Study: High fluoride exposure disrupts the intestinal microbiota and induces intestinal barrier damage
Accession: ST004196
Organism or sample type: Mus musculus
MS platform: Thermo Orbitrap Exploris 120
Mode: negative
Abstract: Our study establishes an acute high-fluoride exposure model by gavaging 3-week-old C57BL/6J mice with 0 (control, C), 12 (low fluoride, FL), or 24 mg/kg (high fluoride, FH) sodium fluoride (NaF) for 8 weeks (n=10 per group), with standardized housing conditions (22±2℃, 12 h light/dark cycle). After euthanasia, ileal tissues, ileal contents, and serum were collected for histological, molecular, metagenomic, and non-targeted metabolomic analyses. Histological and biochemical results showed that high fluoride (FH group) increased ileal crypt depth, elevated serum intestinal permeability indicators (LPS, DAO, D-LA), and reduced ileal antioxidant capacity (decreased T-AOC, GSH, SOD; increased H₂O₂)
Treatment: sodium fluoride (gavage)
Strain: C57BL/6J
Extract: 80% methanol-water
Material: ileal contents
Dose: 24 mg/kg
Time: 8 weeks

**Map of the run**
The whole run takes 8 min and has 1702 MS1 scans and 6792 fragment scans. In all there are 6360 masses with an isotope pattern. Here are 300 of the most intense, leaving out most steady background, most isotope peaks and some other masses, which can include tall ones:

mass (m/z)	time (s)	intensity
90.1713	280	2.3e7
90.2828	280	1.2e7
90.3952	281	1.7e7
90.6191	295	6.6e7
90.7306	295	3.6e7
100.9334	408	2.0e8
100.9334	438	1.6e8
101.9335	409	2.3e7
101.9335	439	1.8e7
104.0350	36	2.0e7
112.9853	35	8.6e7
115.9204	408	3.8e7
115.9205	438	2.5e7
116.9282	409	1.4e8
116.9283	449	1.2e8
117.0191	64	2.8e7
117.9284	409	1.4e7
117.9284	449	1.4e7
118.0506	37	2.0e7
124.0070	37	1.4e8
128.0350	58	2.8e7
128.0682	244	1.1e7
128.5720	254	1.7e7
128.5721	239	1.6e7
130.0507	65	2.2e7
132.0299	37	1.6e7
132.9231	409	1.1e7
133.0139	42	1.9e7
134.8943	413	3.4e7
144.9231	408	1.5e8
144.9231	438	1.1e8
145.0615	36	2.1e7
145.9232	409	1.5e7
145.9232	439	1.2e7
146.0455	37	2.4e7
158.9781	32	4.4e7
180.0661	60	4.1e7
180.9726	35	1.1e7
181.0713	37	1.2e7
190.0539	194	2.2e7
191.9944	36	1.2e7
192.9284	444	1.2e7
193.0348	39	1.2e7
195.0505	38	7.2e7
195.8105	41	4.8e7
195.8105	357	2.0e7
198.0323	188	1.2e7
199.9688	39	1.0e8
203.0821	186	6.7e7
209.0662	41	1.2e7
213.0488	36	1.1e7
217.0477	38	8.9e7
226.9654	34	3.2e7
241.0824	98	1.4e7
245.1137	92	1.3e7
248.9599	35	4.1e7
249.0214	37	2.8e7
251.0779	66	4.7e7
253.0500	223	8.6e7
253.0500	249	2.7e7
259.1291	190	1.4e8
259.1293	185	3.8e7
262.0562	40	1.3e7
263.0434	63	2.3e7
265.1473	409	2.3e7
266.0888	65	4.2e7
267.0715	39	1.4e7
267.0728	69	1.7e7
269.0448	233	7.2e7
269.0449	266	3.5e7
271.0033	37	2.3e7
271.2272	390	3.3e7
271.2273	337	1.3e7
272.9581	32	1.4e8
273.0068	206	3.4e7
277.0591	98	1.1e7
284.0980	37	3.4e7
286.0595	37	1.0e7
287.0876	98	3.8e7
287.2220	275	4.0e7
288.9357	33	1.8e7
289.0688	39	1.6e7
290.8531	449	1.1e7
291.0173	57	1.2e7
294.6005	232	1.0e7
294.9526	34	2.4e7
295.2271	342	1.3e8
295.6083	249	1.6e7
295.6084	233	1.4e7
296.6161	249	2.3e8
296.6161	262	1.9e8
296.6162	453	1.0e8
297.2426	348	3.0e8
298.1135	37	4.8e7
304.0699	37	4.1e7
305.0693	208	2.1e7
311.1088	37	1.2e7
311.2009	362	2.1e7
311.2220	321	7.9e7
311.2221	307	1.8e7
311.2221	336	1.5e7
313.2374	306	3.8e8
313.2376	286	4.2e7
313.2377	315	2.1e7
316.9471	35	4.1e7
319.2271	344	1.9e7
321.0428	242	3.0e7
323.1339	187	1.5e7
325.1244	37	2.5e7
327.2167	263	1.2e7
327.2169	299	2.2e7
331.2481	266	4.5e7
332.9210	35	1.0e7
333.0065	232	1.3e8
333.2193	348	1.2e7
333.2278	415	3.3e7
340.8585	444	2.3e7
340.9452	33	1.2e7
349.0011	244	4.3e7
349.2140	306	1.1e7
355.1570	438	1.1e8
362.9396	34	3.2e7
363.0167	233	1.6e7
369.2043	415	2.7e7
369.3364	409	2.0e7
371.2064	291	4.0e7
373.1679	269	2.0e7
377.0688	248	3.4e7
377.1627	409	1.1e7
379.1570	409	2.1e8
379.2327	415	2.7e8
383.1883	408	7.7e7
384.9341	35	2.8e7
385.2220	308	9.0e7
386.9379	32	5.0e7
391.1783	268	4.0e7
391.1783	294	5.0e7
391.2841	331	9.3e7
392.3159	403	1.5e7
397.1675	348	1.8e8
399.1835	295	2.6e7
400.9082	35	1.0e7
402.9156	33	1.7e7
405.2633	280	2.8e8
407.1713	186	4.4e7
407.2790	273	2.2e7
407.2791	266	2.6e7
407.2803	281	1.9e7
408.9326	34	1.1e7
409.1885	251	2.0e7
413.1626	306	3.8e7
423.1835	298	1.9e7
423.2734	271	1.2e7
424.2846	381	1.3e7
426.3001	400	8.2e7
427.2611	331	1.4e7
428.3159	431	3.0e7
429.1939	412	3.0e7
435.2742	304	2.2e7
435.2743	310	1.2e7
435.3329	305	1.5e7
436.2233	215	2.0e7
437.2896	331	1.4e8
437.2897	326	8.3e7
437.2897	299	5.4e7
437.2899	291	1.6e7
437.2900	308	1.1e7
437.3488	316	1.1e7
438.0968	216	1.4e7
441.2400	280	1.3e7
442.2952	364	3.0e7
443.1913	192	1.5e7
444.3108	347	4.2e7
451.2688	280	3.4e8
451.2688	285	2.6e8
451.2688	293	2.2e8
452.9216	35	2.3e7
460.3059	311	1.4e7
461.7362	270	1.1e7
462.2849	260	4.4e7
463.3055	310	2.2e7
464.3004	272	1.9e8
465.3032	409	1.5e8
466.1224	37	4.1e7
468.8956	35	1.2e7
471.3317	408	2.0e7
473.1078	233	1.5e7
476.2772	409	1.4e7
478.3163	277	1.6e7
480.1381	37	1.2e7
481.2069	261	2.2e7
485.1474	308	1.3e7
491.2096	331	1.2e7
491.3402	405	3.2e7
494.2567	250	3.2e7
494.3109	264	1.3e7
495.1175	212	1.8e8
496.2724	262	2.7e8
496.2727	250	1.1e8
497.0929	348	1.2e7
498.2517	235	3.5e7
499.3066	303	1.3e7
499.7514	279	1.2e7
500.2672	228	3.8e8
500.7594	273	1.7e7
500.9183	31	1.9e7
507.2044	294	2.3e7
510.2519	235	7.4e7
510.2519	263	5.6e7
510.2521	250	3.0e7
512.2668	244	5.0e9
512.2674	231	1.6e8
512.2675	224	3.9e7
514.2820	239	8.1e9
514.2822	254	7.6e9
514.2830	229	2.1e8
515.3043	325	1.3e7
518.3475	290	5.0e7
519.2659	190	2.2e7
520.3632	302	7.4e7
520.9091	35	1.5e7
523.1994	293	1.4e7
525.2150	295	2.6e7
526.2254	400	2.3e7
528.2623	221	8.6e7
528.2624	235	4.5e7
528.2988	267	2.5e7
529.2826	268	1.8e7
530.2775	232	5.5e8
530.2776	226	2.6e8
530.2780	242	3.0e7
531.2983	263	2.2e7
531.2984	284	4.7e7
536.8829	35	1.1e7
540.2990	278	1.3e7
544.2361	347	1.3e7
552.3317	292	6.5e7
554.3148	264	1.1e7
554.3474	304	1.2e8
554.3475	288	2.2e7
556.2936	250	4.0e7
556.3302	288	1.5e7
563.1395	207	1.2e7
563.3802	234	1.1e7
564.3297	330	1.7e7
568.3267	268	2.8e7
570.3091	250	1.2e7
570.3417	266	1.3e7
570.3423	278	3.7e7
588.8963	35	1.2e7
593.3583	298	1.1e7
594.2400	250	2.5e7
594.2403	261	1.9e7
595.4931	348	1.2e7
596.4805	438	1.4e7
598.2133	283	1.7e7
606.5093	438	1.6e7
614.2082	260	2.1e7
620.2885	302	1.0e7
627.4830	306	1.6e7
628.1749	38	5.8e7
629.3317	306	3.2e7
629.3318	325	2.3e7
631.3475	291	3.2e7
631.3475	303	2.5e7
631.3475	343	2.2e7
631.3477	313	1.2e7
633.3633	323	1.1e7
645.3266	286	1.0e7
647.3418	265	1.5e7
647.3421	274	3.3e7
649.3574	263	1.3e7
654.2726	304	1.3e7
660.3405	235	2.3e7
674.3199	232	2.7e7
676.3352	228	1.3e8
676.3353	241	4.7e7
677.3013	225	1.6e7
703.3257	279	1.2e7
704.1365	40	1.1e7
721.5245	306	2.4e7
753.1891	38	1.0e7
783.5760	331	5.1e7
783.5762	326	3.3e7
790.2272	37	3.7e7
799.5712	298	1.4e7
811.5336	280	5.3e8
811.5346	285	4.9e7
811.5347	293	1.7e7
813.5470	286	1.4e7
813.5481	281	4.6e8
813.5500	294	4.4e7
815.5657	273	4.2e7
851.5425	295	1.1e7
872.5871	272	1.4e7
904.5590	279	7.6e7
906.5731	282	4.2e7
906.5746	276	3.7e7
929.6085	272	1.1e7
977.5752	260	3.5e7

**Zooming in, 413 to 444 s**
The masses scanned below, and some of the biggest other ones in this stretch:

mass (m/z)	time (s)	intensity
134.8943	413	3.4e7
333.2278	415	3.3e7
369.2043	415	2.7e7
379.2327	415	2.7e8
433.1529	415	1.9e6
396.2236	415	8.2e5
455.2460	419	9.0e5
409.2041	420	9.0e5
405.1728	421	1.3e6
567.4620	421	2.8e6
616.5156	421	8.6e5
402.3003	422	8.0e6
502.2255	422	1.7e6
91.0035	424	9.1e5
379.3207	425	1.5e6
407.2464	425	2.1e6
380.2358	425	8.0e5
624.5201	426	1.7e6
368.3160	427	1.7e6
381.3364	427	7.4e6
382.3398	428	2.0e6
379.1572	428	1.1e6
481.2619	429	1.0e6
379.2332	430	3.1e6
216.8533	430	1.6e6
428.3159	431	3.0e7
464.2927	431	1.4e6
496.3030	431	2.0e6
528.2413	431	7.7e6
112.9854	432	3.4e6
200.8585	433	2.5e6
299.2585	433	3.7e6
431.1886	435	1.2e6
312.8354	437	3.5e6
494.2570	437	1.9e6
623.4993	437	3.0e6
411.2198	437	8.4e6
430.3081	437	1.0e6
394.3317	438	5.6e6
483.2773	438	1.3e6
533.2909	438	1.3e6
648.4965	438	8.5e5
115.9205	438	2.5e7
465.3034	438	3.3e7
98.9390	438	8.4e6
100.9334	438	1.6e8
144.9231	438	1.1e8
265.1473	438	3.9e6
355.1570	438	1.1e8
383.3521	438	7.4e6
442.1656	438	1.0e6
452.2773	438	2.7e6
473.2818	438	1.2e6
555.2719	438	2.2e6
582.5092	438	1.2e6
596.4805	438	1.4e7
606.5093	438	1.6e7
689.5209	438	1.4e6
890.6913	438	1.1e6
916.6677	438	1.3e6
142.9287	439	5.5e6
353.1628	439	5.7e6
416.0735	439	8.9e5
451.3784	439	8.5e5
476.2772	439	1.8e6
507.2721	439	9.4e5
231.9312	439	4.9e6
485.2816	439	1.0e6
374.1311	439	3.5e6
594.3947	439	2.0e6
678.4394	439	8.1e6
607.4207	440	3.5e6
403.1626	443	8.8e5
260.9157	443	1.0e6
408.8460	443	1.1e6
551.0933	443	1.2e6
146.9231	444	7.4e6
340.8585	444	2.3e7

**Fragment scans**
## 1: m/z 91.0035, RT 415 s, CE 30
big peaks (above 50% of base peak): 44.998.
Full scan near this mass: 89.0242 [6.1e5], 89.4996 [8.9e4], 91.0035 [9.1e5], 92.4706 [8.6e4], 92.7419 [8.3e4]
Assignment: Ion formula C2H3O4-; adduct and structure open. This scan alone may not settle the call.
Peaks:
- 44.998 CHO2- loss of CH2O2

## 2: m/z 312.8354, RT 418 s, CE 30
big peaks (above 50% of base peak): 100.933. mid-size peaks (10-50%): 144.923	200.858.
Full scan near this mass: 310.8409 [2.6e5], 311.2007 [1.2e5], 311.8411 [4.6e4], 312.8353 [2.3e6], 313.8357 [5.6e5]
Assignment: Reads as inorganic or metal-containing ion.

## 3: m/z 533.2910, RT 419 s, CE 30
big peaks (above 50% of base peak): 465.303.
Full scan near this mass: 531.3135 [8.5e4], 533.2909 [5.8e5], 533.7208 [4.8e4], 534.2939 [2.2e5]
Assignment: [M-H+HCOONa]- of C27H46O4S; a weak lead is cholesterol sulfate, CC(C)CCCC(C)C1CCC2C3CC=C4CC(OS(=O)(=O)O)CCC4(C)C3CCC12C or something close to it. This ion alone may not settle the call.
Peaks:
- 465.303 C27H45O4S- loss of CHNaO2

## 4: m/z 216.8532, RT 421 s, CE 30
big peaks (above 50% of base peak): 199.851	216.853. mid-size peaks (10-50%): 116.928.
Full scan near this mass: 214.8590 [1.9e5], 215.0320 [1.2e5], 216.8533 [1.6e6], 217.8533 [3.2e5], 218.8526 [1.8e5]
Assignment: Reads as inorganic or metal-containing ion.

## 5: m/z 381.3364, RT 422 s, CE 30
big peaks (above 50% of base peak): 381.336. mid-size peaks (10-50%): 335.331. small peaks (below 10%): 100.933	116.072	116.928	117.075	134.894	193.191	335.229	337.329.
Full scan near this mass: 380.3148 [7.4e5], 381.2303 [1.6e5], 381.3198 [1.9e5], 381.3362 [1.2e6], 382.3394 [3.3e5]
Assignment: Best ion formula, uncertain: C24H45O3-. Class: Fatty Acyls.
Peaks:
- 381.336 C24H45O3- precursor
- 335.331 C23H43O- loss of CH2O2

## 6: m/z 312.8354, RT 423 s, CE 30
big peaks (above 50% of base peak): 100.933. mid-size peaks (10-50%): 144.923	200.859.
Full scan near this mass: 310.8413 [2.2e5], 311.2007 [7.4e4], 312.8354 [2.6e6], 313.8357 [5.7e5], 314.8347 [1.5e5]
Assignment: Reads as inorganic or metal-containing ion.

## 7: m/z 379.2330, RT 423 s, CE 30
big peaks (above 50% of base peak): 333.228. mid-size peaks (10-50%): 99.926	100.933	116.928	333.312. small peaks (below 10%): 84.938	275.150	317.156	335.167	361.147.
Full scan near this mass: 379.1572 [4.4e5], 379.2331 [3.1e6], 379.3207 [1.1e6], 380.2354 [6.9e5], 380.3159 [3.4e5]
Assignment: Best ion formula, uncertain: C18H35O8-. This ion alone may not settle the call.
Peaks:
- 333.228 C17H33O6- loss of CH2O2
- 275.150 C13H23O6-

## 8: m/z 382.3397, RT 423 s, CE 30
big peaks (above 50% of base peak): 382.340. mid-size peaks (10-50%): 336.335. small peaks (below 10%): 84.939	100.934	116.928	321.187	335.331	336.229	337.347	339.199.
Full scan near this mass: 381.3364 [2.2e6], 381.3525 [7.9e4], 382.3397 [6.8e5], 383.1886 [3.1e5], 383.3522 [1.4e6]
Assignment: Best ion formula, uncertain: C24H45O3-. What was isolated is the M+1 isotope of that ion.

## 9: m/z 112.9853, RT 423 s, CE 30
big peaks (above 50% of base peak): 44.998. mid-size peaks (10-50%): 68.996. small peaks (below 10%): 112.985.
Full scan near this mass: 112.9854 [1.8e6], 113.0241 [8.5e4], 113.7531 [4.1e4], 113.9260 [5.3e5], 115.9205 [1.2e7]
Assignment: Best ion formula, uncertain: C2F3O2-. Some main peaks are unassigned, so the spectrum may be mixed.

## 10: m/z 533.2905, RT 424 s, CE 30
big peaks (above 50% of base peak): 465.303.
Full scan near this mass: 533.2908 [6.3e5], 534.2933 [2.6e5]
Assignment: [M-H+HCOONa]- of C27H46O4S; a weak lead is cholesterol sulfate, CC(C)CCCC(C)C1CCC2C3CC=C4CC(OS(=O)(=O)O)CCC4(C)C3CCC12C or something close to it. This ion alone may not settle the call.
Peaks:
- 465.303 C27H45O4S- loss of CHNaO2

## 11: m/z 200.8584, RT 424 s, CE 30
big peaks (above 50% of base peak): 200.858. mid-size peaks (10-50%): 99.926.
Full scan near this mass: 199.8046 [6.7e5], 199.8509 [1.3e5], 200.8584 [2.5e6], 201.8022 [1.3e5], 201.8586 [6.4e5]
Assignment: Reads as inorganic or metal-containing ion.

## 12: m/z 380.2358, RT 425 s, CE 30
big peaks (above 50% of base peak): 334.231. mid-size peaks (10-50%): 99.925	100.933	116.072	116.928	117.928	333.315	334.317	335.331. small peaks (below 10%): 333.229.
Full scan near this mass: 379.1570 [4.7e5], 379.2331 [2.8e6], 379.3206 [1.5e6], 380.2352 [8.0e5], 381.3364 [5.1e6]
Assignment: Neutral losses: CH2O2 to 334.231. Fragments with one fitting formula: 116.072 C5H10NO2-. No confident formula. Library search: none.

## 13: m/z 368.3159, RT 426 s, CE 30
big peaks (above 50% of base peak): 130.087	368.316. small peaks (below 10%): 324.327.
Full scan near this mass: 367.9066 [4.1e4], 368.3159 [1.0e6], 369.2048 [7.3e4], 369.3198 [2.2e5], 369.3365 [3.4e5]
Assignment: C22H42NO3-; most likely C22H43NO3 as [M-H]-. No structure assigned. Class: Carboxylic acids and derivatives.
Peaks:
- 368.316 C22H42NO3- precursor
- 324.327 C21H42NO- loss of CO2
- 130.087 C6H12NO2-

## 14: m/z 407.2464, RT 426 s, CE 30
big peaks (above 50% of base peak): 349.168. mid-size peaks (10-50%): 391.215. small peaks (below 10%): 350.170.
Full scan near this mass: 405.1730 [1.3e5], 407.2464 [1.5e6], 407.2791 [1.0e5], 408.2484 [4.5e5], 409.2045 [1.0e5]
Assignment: Ranked ion formulas (unconfirmed): C20H39O6S-, score 0.32. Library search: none.

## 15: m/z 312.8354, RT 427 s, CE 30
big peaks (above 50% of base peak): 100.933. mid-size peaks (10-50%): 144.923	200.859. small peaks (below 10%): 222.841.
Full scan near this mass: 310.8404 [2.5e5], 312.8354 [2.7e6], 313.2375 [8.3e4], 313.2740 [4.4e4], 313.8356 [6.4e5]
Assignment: Reads as inorganic or metal-containing ion.

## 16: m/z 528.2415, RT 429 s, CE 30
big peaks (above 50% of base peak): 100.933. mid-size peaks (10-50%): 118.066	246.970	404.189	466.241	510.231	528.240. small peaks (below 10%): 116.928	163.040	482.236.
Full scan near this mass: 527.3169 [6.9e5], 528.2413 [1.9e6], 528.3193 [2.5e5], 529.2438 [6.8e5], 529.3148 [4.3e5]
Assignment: Neutral losses: H2O to 510.231. Fragments with one fitting formula: 118.066 C8H8N-. No confident formula. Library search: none.

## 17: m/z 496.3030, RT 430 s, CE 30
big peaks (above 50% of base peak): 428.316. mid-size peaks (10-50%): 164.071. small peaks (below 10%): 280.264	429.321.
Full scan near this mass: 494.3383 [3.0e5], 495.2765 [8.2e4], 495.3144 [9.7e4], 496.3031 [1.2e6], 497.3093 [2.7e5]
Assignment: Probably FA 18:1 amide of phenylalanine, C27H43NO3, as [M-H+HCOONa]-. This ion alone may not settle the call.
Peaks:
- 428.316 C27H42NO3- loss of CHNaO2
- 280.264 C18H34NO-
- 164.071 C9H10NO2-

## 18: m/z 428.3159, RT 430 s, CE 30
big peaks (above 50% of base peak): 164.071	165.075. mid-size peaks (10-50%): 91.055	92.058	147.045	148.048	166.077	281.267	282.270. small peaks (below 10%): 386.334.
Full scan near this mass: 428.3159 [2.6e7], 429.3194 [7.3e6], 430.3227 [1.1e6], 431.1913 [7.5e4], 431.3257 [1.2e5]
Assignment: Elutes with scan 17, and together they fit one molecule, C27H43NO3, as [M-H+HCOONa]- there and [M-H]- here. A weak lead: FA 18:1 amide of phenylalanine, C27H43NO3, [M-H]-.

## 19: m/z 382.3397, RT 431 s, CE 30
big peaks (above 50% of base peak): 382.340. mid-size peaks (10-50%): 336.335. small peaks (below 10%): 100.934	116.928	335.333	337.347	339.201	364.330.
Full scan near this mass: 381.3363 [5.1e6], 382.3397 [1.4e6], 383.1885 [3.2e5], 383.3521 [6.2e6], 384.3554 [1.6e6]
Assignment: Ion formula C24H45O3-; adduct and structure open. What was isolated is the M+1 isotope of that ion.

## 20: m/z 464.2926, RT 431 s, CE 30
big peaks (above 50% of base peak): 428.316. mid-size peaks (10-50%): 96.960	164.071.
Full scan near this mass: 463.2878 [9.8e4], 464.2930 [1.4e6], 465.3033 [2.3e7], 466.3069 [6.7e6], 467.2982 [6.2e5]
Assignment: Elutes with scan 17, and the two masses fit one molecule, C27H43NO3, as [M-H+HCOONa]- there and [M+Cl]- here. A weak lead: FA 18:1 amide of phenylalanine, C27H43NO3, [M+Cl]-.
Peaks:
- 428.316 C27H42NO3- loss of HCl
- 164.071 C9H10NO2-

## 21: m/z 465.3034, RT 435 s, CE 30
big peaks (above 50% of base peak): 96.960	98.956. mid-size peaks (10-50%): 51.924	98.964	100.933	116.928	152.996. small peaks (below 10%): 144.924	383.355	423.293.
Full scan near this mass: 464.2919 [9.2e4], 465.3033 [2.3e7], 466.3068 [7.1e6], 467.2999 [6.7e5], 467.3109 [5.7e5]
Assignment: Likely cholesterol sulfate, CC(C)CCCC(C)C1CCC2C3CC=C4CC(OS(=O)(=O)O)CCC4(C)C3CCC12C or a close isomer (C27H46O4S, [M-H]-). Some main peaks are unassigned, so the spectrum may be mixed.

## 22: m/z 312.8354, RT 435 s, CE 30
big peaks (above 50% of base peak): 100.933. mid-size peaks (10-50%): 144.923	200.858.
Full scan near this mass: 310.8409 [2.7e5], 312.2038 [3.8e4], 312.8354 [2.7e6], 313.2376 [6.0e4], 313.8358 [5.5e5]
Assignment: Reads as inorganic or metal-containing ion.

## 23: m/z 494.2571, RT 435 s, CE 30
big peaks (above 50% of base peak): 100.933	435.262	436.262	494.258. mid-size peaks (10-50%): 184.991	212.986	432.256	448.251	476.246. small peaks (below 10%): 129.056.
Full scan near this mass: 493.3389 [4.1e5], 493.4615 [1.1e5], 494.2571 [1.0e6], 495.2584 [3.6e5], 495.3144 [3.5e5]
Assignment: Neutral losses: H2O to 476.246, CH2O2 to 448.251. Fragments with one fitting formula: 129.056 C6H9O3-. No confident formula. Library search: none.

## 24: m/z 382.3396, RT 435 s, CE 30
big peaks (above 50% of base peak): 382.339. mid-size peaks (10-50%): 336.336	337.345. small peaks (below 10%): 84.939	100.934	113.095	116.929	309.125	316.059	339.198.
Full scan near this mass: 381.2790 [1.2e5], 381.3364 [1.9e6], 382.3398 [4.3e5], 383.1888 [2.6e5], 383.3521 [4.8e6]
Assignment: Best ion formula, uncertain: C24H45O3-. What was isolated is the M+1 isotope of that ion.

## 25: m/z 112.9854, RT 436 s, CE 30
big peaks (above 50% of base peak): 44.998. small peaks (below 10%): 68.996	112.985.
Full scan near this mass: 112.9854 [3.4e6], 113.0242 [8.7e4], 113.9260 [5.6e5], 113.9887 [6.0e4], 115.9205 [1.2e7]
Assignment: Best ion formula, uncertain: C2F3O2-. Some main peaks are unassigned, so the spectrum may be mixed.

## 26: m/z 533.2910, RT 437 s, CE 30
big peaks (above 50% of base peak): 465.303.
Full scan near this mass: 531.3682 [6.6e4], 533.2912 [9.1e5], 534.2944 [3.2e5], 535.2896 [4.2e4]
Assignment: [M-H+HCOONa]- of C27H46O4S; a weak lead is cholesterol sulfate, CC(C)CCCC(C)C1CCC2C3CC=C4CC(OS(=O)(=O)O)CCC4(C)C3CCC12C or something close to it. This ion alone may not settle the call.
Peaks:
- 465.303 C27H45O4S- loss of CHNaO2

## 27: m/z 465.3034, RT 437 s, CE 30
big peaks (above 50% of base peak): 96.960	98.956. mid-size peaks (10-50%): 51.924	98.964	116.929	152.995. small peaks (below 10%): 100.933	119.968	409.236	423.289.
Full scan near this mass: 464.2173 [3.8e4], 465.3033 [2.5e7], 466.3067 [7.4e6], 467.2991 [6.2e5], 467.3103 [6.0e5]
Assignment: Likely cholesterol sulfate, CC(C)CCCC(C)C1CCC2C3CC=C4CC(OS(=O)(=O)O)CCC4(C)C3CCC12C or a close isomer (C27H46O4S, [M-H]-). Some main peaks are unassigned, so the spectrum may be mixed.

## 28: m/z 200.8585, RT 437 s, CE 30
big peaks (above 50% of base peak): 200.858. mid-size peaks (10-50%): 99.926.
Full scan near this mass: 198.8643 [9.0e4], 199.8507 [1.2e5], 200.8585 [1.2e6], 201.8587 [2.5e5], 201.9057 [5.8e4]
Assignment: Reads as inorganic or metal-containing ion. This scan alone may not settle the call.

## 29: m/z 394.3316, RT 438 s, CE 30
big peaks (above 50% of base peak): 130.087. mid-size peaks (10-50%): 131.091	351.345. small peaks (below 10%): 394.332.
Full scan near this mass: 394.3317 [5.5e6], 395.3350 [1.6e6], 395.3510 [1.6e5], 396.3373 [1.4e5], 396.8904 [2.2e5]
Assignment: C24H44NO3-; most likely C24H45NO3 as [M-H]-. No structure assigned. This scan alone may not settle the call.
Peaks:
- 394.332 C24H44NO3- precursor
- 130.087 C6H12NO2-

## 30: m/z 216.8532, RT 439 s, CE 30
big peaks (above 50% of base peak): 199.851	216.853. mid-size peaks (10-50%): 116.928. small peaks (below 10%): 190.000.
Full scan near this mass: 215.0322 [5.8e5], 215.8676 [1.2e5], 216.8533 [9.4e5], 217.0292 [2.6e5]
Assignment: Reads as inorganic or metal-containing ion.

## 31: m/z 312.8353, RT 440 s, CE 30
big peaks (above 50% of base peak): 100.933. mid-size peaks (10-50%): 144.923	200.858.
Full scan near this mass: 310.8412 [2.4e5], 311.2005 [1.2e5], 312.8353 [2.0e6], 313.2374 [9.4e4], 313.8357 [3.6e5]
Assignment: Reads as inorganic or metal-containing ion.

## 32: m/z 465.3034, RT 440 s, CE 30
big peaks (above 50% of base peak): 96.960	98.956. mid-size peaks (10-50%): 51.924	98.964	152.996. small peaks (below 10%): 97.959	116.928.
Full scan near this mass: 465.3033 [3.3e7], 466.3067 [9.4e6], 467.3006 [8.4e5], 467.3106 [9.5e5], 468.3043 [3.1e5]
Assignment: Likely cholesterol sulfate, CC(C)CCCC(C)C1CCC2C3CC=C4CC(OS(=O)(=O)O)CCC4(C)C3CCC12C or a close isomer (C27H46O4S, [M-H]-). Some main peaks are unassigned, so the spectrum may be mixed.

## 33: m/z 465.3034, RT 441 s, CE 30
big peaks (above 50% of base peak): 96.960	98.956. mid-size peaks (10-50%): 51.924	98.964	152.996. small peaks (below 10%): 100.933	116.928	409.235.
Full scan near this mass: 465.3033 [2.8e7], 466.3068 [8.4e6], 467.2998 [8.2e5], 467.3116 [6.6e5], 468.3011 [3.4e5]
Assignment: Likely cholesterol sulfate, CC(C)CCCC(C)C1CCC2C3CC=C4CC(OS(=O)(=O)O)CCC4(C)C3CCC12C or a close isomer (C27H46O4S, [M-H]-). Some main peaks are unassigned, so the spectrum may be mixed.

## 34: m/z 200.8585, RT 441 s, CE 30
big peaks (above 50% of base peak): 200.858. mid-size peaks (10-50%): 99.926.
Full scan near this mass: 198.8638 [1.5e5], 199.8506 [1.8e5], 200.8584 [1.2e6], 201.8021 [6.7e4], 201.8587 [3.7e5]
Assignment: Reads as inorganic or metal-containing ion. This scan alone may not settle the call.

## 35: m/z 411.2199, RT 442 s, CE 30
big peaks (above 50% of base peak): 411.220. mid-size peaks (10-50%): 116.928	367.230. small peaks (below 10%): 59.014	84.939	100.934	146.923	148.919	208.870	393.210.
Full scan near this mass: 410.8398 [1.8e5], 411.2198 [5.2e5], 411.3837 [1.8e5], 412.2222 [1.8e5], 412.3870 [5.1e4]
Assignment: Neutral losses: H2O to 393.210, CO2 to 367.230. Fragments with one fitting formula: 59.014 C2H3O2-. No confident formula. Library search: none.

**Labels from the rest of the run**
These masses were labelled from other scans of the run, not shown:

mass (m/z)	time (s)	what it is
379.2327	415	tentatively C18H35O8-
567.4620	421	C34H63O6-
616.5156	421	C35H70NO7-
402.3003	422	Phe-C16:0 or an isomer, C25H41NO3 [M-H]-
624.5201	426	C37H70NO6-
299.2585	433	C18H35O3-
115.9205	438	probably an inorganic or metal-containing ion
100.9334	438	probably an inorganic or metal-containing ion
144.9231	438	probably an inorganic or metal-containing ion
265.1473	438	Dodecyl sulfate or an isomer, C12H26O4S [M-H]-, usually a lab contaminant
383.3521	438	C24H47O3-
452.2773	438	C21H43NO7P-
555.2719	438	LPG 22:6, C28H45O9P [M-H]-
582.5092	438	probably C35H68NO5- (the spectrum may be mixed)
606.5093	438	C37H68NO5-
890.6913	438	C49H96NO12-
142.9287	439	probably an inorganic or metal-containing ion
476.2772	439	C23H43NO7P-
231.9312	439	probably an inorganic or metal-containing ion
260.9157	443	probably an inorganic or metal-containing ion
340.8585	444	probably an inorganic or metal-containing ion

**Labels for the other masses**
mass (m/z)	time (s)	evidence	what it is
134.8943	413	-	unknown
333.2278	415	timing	probably [M-H]- of the molecule that gives 379.2327 (tentatively C17H34O6)
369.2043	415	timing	probably [M+Cl]- of the molecule that gives 379.2327 (tentatively C17H34O6)
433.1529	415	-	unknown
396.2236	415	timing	probably [M+NO3]- of the molecule that gives 379.2327 (tentatively C17H34O6)
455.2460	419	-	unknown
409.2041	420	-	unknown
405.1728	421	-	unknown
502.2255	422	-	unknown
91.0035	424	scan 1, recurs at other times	probably C2H3O4- (perhaps background, or a peak's tail)
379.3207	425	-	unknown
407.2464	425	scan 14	unknown
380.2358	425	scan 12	unknown
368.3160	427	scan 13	probably C22H43NO3 [M-H]-
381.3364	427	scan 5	tentatively C24H45O3-
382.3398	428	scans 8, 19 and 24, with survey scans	probably an isotope peak of 381.3364
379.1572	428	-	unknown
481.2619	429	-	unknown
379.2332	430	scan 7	tentatively C18H35O8-
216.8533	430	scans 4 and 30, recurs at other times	probably an inorganic or metal-containing ion (perhaps background, or a peak's tail)
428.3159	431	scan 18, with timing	probably [M-H]- of the molecule that gives 496.3030 (likely FA 18:1 amide of phenylalanine)
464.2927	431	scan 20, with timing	probably [M+Cl]- of the molecule that gives 496.3030 (likely FA 18:1 amide of phenylalanine)
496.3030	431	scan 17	likely FA 18:1 amide of phenylalanine, C27H43NO3 [M-H+HCOONa]-
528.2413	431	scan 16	unknown
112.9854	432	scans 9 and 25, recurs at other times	tentatively C2F3O2- (the spectrum may be mixed) (perhaps background, or a peak's tail)
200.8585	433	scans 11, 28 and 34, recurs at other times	probably an inorganic or metal-containing ion (perhaps background, or a peak's tail)
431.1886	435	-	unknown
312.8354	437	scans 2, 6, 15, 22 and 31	probably an inorganic or metal-containing ion
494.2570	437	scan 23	unknown
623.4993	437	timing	probably [M+NO3]- of the molecule that gives 606.5093 (C36H67NO3)
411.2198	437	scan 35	unknown
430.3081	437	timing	probably [M+Cl]- of the molecule that gives 394.3317 (C24H45NO3)
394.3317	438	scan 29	probably C24H45NO3 [M-H]-
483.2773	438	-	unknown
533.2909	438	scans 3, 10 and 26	tentatively cholesterol sulfate or an isomer, C27H46O4S [M-H+HCOONa]-
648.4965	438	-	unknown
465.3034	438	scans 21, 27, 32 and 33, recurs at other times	likely cholesterol sulfate or an isomer, C27H46O4S [M-H]- (the spectrum may be mixed) (perhaps background, or a peak's tail)
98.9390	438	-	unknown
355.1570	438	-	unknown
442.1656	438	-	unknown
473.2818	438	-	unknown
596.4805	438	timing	probably [M+Cl]- of the molecule that gives 606.5093 (C36H67NO3)
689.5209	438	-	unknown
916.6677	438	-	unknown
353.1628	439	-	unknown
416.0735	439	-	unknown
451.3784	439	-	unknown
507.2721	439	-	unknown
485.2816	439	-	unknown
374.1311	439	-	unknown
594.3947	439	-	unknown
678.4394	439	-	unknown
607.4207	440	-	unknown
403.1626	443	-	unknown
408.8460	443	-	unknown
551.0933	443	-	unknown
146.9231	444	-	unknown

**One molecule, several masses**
- At 415 s, 4 masses probably come from one molecule, C17H34O6: 379.2327 [M+HCOO]-, 333.2278 [M-H]-, 369.2043 [M+Cl]- and 396.2236 [M+NO3]-.
- At 431 s, 3 masses probably come from one molecule, likely FA 18:1 amide of phenylalanine (C27H43NO3): 496.3030 [M-H+HCOONa]-, 428.3159 [M-H]- and 464.2927 [M+Cl]-.
- At 438 s, 2 masses probably come from one molecule, C24H45NO3: 394.3317 [M-H]- and 430.3081 [M+Cl]-.
- At 438 s, 3 masses probably come from one molecule, C36H67NO3: 606.5093 [M+HCOO]-, 596.4805 [M+Cl]- and 623.4993 [M+NO3]-.